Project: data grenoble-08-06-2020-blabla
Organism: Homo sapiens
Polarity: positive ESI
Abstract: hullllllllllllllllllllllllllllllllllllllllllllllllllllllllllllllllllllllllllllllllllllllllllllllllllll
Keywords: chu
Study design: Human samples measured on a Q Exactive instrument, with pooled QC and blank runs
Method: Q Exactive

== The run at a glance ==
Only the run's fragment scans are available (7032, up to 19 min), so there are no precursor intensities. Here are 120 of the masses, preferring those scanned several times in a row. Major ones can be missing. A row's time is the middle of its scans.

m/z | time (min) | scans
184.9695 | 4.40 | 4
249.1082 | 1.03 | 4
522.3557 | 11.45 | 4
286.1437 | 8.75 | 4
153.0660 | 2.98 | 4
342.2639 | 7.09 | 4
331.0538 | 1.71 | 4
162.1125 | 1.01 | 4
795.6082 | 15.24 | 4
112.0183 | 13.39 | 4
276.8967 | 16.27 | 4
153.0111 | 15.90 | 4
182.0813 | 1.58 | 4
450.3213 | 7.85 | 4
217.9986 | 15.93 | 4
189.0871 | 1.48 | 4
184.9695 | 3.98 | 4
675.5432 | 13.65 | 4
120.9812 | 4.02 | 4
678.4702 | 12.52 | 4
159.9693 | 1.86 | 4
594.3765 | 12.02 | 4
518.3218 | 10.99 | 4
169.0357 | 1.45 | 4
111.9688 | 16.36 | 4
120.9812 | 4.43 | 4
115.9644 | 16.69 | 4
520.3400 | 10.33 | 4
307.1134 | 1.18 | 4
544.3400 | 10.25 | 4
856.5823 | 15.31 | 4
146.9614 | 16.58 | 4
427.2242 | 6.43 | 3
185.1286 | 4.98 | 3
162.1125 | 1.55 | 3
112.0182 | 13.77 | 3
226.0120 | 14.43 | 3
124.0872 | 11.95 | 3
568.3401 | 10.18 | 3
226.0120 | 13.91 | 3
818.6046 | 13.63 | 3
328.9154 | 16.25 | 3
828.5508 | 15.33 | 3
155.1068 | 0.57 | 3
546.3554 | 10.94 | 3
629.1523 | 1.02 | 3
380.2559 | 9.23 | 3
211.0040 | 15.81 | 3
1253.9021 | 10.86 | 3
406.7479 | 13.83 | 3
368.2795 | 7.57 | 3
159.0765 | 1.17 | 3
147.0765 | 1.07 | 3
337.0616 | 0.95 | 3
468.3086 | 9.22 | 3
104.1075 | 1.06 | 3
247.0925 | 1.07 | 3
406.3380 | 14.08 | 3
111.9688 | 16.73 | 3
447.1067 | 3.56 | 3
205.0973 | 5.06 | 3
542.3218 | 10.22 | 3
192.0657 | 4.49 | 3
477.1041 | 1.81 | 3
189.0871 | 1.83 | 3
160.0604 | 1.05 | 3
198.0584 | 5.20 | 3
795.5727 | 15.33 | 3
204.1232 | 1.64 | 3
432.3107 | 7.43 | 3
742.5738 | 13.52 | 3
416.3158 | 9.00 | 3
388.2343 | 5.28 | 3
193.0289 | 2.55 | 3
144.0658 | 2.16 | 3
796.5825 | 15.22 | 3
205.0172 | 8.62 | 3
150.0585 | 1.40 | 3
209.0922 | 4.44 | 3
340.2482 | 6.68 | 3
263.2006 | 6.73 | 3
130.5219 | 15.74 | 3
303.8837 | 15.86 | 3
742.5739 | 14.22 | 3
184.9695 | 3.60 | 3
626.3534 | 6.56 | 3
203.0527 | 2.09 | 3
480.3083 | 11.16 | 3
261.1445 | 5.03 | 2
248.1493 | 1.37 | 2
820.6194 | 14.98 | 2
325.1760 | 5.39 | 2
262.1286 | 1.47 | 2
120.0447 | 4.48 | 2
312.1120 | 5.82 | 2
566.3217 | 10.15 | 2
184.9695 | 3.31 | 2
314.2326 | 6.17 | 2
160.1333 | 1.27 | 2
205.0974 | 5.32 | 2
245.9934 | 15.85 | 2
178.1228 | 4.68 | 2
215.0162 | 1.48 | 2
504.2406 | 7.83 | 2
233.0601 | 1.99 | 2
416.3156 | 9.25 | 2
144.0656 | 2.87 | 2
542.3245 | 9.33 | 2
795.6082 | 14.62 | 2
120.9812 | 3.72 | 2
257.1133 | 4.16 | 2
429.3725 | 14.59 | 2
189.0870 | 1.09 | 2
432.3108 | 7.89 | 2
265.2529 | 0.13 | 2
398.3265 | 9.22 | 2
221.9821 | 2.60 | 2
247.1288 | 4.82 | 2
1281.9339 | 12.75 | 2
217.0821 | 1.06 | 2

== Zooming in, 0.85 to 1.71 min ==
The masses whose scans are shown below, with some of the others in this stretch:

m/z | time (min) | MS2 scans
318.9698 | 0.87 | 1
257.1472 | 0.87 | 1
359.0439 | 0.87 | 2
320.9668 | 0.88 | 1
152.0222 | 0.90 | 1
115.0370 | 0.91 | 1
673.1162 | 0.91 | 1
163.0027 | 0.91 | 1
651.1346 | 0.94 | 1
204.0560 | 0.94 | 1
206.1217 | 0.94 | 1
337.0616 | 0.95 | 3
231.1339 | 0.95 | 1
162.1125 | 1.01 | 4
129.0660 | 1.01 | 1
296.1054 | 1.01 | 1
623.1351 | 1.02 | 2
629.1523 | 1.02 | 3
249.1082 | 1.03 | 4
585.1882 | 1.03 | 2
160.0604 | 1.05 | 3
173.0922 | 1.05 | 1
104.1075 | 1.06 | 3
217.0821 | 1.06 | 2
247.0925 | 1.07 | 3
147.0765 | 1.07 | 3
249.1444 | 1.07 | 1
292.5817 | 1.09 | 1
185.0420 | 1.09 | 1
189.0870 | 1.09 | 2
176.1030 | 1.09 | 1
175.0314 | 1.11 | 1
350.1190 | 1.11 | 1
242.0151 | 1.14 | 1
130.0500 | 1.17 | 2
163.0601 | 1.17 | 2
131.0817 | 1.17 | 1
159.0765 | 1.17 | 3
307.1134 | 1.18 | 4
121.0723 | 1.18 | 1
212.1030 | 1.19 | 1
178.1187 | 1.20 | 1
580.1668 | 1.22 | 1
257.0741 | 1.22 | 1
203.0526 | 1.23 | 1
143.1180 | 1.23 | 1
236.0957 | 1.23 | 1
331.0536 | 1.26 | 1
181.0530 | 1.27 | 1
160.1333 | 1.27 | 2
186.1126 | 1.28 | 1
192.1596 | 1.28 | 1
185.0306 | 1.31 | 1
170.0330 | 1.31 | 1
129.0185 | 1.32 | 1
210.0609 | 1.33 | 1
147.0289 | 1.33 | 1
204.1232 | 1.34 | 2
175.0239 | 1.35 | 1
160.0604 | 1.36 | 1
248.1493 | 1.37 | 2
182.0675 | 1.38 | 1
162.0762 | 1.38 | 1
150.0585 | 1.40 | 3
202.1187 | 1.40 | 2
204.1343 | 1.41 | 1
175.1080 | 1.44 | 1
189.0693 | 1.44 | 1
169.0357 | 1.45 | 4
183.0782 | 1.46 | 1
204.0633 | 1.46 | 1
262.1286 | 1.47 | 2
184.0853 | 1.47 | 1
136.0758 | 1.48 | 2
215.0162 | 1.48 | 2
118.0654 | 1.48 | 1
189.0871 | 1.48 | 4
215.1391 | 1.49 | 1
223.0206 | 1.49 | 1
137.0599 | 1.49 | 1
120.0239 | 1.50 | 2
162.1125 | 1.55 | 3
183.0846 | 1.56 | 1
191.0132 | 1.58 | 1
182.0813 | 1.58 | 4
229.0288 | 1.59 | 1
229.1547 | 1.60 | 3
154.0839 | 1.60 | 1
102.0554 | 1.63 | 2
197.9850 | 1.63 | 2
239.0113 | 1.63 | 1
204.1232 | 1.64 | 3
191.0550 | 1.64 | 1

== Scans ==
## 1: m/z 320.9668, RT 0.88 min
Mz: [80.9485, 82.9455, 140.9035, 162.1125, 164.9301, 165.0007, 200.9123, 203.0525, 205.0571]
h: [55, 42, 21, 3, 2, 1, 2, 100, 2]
Likely inorganic or metal-containing ion.

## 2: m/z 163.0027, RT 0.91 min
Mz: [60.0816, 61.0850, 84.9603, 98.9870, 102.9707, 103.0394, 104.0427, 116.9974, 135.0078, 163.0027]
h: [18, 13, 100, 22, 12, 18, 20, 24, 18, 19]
Likely metal adduct ion.

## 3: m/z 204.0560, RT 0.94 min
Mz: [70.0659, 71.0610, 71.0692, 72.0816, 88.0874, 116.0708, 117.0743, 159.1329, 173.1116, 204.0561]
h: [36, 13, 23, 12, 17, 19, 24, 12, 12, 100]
Small ions: 88.0874 C3H10N3+, 72.0816 C4H10N+, 71.0610 C3H7N2+, 70.0659 C4H8N+.

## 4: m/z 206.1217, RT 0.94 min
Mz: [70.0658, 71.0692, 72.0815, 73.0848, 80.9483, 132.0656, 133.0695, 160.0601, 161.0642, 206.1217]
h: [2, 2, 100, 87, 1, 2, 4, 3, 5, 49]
Ion C8H17N2O4+, likely [M+H]+ of C8H16N2O4; structure open. Likely class: Carboxylic acids and derivatives. What was isolated is the M+1 isotope of that ion.

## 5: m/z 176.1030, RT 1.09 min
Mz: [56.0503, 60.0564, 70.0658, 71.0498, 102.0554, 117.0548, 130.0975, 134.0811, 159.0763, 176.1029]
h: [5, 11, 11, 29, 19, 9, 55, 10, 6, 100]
Neutral losses: NH3 to 159.0763, CH2O2 to 130.0975. Tentatively 5-Guanidino-2-hydroxypentanoic acid, N=C(N)NCCCC(O)C(=O)O (C6H13N3O3, [M+H]+).
Chance of each structure for C6H13N3O3 [M+H]+:
- 0.62 5-Guanidino-2-hydroxypentanoic acid, N=C(N)NCCCC(O)C(=O)O
- 0.38 none of these

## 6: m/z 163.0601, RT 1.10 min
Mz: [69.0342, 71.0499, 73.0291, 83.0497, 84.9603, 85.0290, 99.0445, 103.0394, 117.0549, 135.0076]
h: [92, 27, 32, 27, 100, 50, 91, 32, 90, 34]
Neutral losses: CH2O2 to 117.0549, C2H4O2 to 103.0394, CH2O2 + H2O to 99.0445. The ion is C6H11O5+. This scan alone may not settle the call.

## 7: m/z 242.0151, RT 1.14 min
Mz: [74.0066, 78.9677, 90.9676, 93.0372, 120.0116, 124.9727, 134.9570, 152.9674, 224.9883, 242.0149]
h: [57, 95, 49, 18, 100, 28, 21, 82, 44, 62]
Neutral losses: NH3 to 224.9883. Likely 3-Mercaptolactate-cysteine disulfide, NC(CSSCC(O)C(=O)O)C(=O)O (C6H11NO5S2, [M+H]+). Likely class: Carboxylic acids and derivatives.
Chance of each structure for C6H11NO5S2 [M+H]+:
- 0.75 3-Mercaptolactate-cysteine disulfide, NC(CSSCC(O)C(=O)O)C(=O)O
- 0.25 none of these

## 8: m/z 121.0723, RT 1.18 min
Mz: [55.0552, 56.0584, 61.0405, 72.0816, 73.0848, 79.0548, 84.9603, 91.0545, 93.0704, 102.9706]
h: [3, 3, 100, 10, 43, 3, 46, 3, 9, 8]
Possibly a dimer of the ion at 61.0405. Small ions: 72.0816 C4H10N+.

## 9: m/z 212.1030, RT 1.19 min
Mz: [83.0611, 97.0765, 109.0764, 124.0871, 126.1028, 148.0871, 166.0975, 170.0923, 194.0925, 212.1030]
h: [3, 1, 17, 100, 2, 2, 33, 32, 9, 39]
Neutral losses: C2H2O to 170.0923, CH2O2 to 166.0975. Tentatively N-Acetyl-1-methyl-histidine, CC(=O)NC(Cc1cn(C)cn1)C(=O)O (C9H13N3O3, [M+H]+). Likely class: Carboxylic acids and derivatives.
Chance of each structure for C9H13N3O3 [M+H]+:
- 0.52 N-Acetyl-1-methyl-histidine, CC(=O)NC(Cc1cn(C)cn1)C(=O)O
- 0.05 N-Acetyl-3-methylhistidine, CC(=O)NC(Cc1cncn1C)C(=O)O
- 0.43 none of these

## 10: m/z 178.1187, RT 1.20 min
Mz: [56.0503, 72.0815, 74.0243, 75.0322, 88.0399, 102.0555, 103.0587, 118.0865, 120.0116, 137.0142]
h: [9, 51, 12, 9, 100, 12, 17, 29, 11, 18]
Ion formula probably C6H16N3O3+.

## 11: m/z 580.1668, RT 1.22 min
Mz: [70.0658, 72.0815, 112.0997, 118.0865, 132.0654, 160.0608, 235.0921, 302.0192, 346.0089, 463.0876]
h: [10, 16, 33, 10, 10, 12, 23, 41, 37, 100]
Small ions: 160.0608 C6H10NO4+, 118.0865 C5H12NO2+, 72.0815 C4H10N+, 70.0658 C4H8N+.

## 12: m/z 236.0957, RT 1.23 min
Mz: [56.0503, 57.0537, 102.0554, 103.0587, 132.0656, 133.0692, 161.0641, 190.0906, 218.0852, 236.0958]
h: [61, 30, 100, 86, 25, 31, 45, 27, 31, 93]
Neutral losses: H2O to 218.0852, CH2O2 to 190.0906, C2H5NO2 to 161.0641. The ion is C8H15N2O6+. What was isolated is the M+1 isotope of that ion.

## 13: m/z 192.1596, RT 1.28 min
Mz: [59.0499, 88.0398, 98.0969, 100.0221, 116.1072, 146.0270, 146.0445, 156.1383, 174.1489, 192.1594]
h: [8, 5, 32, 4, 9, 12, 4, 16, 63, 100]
Neutral losses: H2O to 174.1489, 2 H2O to 156.1383. Likely Triisopropanolamine, CC(O)CN(CC(C)O)CC(C)O (C9H21NO3, [M+H]+). Likely class: Organonitrogen compounds.
Chance of each structure for C9H21NO3 [M+H]+:
- 0.86 Triisopropanolamine, CC(O)CN(CC(C)O)CC(C)O
- 0.14 none of these

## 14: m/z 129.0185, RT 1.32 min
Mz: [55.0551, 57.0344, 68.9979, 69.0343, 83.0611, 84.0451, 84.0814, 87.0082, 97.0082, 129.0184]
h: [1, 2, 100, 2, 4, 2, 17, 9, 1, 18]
Neutral losses: C2H4O2 to 68.9979. Small ions: 87.0082 C3H3O3+.

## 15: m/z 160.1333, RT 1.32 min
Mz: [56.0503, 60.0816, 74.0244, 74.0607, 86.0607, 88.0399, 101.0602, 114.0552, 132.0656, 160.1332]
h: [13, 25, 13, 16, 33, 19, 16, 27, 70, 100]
Neutral losses: C3H9N to 101.0602. The ion is C8H18NO2+.

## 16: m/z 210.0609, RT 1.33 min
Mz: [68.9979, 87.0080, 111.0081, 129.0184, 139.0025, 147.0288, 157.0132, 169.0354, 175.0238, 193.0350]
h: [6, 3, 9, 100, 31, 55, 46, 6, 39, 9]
[M+NH4]+ of Citric acid (C6H8O7); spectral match. O=C(O)CC(O)(CC(=O)O)C(=O)O. (Carboxylic acids and derivatives)

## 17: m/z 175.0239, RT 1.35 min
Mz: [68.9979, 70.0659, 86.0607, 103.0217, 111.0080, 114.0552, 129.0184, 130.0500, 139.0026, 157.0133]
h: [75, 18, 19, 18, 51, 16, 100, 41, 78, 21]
Elutes with scan 16, and the two masses fit one molecule, C6H8O7, as [M+NH4]+ there and [M+H-H2O]+ here. Without that clue: Neutral losses: H2O to 157.0133, 2 H2O to 139.0026, CH2O2 to 129.0184, CH2O2 + H2O to 111.0080. Small ions: 111.0080 C5H3O3+.

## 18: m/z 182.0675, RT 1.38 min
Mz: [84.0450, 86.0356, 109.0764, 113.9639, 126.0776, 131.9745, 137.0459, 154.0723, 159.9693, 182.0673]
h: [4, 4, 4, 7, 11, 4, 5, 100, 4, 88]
Neutral losses: CO to 154.0723. Ion formula probably C6H8N5O2+.

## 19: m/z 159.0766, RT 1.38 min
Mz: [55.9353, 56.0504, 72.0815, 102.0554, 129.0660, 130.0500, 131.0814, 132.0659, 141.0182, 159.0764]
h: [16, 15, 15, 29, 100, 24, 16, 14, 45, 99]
This mass peaks at the same time as that of scan 5, and together they fit one molecule, C6H13N3O3, as [M+H]+ there and [M+H-NH3]+ here. That would make the ion C6H11N2O3+.

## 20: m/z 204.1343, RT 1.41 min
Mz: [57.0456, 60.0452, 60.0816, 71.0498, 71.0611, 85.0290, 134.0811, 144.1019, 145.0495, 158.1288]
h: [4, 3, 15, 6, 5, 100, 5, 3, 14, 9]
Ion formula probably C8H18N3O3+.

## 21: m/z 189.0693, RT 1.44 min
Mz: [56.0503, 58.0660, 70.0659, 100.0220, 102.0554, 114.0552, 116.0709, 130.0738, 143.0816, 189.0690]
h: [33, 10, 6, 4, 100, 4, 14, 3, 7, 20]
Ion formula probably C7H13N2O2S+. Another ion of the same compound would help confirm this.

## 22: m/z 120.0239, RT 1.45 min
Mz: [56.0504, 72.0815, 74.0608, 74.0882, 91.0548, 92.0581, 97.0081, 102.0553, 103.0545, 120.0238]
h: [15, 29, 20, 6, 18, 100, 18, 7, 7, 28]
Not annotated.

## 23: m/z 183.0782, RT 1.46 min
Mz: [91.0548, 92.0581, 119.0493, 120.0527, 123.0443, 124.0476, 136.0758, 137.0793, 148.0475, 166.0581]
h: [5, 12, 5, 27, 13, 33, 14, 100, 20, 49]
The ion is C11H12NaO+. Another ion of the same compound would help confirm this. Much of the strong signal is not assigned to this ion.

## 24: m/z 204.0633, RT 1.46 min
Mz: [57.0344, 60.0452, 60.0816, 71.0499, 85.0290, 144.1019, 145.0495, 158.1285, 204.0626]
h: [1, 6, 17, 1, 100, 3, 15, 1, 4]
Ion formula probably C9H11NNaO3+. Another ion of the same compound would help confirm this.

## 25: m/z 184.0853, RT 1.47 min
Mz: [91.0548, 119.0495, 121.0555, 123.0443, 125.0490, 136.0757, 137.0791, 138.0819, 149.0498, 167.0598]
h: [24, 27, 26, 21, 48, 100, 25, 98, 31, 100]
Neutral losses: NH3 to 167.0598, H2O + NH3 to 149.0498. Small ions: 136.0757 C8H10NO+, 123.0443 C7H7O2+, 91.0548 C7H7+.

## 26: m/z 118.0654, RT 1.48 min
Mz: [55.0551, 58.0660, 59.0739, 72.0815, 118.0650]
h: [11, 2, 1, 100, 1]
The ion is C8H8N+. Much of the strong signal is not assigned to this ion.

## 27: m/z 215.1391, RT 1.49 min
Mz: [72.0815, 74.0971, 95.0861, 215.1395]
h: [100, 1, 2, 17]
Ion C10H19N2O3+, likely [M+H]+ of C10H18N2O3; structure open.

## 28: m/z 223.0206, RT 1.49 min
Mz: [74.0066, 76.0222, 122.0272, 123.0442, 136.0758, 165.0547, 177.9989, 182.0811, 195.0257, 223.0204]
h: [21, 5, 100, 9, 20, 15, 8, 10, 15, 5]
Neutral losses: CO to 195.0257. The ion is C6H11N2O3S2+. Likely class: Carboxylic acids and derivatives.

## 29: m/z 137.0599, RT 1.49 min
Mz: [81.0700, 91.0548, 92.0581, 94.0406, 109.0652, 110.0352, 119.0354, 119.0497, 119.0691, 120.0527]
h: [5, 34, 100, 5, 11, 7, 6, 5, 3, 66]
Neutral losses: CO to 109.0652, CH2O2 to 91.0548. Ion C8H9O2+, likely [M+H]+ of C8H8O2; structure open.

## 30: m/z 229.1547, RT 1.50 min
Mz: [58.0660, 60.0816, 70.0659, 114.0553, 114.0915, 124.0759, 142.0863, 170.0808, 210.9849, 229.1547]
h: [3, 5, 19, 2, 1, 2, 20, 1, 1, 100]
Likely Tmap, CC(C(=O)N1CCCC1C(=O)[O-])[N+](C)(C)C (C11H21N2O3, [M]+). Likely class: Carboxylic acids and derivatives.
Chance of each structure for C11H20N2O3 [M]+:
- 0.70 Tmap, CC(C(=O)N1CCCC1C(=O)[O-])[N+](C)(C)C
- 0.30 none of these

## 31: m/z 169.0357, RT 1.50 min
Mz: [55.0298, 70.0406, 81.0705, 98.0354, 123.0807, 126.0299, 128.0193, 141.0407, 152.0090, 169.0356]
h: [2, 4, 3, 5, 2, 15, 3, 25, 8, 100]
Neutral losses: NH3 to 152.0090, CO to 141.0407, HNCO to 126.0299. Likely Uric acid, O=c1[nH]c(=O)c2[nH]c(O)nc2[nH]1 (C5H4N4O3, [M+H]+). Likely class: Imidazopyrimidines.
Chance of each structure for C5H4N4O3 [M+H]+:
- 0.86 Uric acid, O=c1[nH]c(=O)c2[nH]c(O)nc2[nH]1
- 0.04 2,4-dihydro-1H-pyrazolo[4,3-d]pyrimidine-3,5,7-trione, O=c1[nH]c(=O)c2[nH][nH]c(=O)c2[nH]1
- 0.10 none of these

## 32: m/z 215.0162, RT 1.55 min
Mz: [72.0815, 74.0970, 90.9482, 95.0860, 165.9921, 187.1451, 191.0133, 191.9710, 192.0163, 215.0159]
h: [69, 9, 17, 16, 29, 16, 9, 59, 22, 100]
Unassigned.

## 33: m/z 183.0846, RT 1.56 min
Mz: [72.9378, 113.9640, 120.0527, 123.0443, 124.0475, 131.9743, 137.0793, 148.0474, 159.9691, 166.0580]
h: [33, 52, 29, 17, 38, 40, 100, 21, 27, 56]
Neutral losses: NH3 to 166.0580, H2O + NH3 to 148.0474, CH2O2 to 137.0793. The ion is C9H12NO3+. What was isolated is the M+1 isotope of that ion.

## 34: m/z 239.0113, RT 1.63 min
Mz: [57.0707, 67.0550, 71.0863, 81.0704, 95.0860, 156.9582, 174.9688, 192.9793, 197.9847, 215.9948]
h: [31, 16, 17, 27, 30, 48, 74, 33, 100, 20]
No annotation.

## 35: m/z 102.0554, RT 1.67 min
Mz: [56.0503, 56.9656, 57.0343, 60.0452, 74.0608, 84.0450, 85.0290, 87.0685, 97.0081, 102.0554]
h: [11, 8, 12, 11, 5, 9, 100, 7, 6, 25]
Neutral losses: NH3 to 85.0290, C2H2O to 60.0452, CH3NO to 57.0343, CH2O2 to 56.0503. Ion C4H8NO2+, likely [M+H]+ of C4H7NO2; structure open.
Chance of each structure for C4H7NO2 [M+H]+:
- 0.27 Acetoacetamide, CC(=O)CC(N)=O
- 0.73 none of these

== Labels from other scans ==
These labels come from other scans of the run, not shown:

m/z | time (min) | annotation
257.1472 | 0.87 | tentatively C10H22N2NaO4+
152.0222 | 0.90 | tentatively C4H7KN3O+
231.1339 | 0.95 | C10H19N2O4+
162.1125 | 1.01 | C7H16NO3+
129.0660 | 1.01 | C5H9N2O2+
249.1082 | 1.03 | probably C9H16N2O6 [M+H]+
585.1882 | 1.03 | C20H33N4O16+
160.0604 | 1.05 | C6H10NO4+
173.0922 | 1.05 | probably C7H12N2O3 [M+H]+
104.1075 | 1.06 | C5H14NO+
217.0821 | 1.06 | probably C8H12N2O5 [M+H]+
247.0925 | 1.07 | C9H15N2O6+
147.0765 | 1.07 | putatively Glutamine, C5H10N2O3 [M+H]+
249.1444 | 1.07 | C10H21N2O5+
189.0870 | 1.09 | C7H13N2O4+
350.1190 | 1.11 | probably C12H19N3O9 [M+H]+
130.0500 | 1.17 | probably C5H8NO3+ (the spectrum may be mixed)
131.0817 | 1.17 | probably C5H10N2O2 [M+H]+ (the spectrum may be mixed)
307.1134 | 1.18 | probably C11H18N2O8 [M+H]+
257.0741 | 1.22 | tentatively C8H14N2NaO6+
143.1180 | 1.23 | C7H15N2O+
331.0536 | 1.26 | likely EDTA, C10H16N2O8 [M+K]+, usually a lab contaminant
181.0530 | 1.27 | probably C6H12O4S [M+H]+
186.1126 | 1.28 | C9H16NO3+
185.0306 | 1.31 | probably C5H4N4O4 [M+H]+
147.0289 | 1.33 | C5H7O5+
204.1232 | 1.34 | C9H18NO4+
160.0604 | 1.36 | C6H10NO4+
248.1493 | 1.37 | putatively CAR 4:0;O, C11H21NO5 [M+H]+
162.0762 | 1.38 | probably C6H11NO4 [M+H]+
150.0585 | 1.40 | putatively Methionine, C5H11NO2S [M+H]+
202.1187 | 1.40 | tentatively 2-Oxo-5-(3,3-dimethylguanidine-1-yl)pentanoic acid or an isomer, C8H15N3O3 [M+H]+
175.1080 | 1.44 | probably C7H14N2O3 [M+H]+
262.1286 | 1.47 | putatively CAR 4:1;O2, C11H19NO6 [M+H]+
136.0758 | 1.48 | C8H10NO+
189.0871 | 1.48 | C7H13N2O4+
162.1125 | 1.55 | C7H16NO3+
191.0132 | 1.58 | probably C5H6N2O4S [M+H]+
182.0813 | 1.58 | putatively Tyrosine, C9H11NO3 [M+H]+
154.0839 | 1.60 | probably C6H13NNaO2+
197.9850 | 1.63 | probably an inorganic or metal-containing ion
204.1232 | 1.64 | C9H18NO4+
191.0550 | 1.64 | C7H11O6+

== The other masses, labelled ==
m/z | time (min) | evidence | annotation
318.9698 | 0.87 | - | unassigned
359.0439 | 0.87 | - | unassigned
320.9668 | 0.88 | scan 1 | probably an inorganic or metal-containing ion
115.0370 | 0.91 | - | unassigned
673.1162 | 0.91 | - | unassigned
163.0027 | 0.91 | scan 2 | probably a metal adduct ion
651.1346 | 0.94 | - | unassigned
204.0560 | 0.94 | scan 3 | unassigned
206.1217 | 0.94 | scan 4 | perhaps an isotope peak of C8H17N2O4+
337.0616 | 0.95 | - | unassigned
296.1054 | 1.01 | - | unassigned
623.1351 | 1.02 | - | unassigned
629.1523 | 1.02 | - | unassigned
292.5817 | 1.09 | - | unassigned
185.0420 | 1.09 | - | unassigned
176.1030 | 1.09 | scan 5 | tentatively 5-Guanidino-2-hydroxypentanoic acid, C6H13N3O3 [M+H]+
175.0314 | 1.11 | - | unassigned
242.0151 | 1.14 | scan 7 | likely 3-Mercaptolactate-cysteine disulfide, C6H11NO5S2 [M+H]+
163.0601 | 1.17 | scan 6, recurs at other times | probably C6H11O5+ (perhaps background, or a peak's tail)
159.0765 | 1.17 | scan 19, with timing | probably [M+H-NH3]+ of the molecule that gives 176.1030 (tentatively 5-Guanidino-2-hydroxypentanoic acid)
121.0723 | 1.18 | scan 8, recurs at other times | unassigned (perhaps background, or a peak's tail)
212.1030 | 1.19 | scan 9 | tentatively N-Acetyl-1-methyl-histidine, C9H13N3O3 [M+H]+
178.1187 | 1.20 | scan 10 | tentatively C6H16N3O3+
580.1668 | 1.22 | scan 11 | unassigned
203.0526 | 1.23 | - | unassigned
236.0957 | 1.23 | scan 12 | perhaps an isotope peak of C8H15N2O6+
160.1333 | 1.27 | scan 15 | C8H18NO2+
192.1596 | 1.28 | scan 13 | likely Triisopropanolamine, C9H21NO3 [M+H]+, usually a lab contaminant
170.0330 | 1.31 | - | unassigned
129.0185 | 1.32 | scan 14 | unassigned
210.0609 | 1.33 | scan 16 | putatively Citric acid, C6H8O7 [M+NH4]+
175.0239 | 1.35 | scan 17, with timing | probably [M+H-H2O]+ of the molecule that gives 210.0609 (putatively Citric acid)
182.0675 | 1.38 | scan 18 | tentatively C6H8N5O2+
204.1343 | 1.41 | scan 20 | tentatively C8H18N3O3+
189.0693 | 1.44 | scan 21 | tentatively C7H13N2O2S+
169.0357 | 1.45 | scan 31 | likely Uric acid, C5H4N4O3 [M+H]+
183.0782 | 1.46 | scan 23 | probably C11H12NaO+ (the spectrum may be mixed)
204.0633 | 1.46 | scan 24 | tentatively C9H11NNaO3+
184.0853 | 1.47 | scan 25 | unassigned
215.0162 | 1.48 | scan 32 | unassigned
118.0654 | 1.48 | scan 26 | probably C8H8N+ (the spectrum may be mixed)
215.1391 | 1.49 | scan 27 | probably C10H18N2O3 [M+H]+
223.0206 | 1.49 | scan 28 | C6H11N2O3S2+
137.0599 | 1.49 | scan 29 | probably C8H8O2 [M+H]+
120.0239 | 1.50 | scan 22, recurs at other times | unassigned (perhaps background, or a peak's tail)
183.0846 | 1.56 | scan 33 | perhaps an isotope peak of C9H12NO3+
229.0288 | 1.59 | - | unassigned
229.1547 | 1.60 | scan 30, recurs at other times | likely Tmap, C11H21N2O3 [M]+ (perhaps background, or a peak's tail)
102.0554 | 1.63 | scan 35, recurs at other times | probably C4H7NO2 [M+H]+ (perhaps background, or a peak's tail)
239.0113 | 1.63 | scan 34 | unassigned

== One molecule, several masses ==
- At 1.09 min, 2 masses probably come from one molecule, tentatively 5-Guanidino-2-hydroxypentanoic acid (C6H13N3O3): 176.1030 [M+H]+ and 159.0765 [M+H-NH3]+.
- At 1.33 min, 2 masses probably come from one molecule, putatively Citric acid (C6H8O7): 210.0609 [M+NH4]+ and 175.0239 [M+H-H2O]+.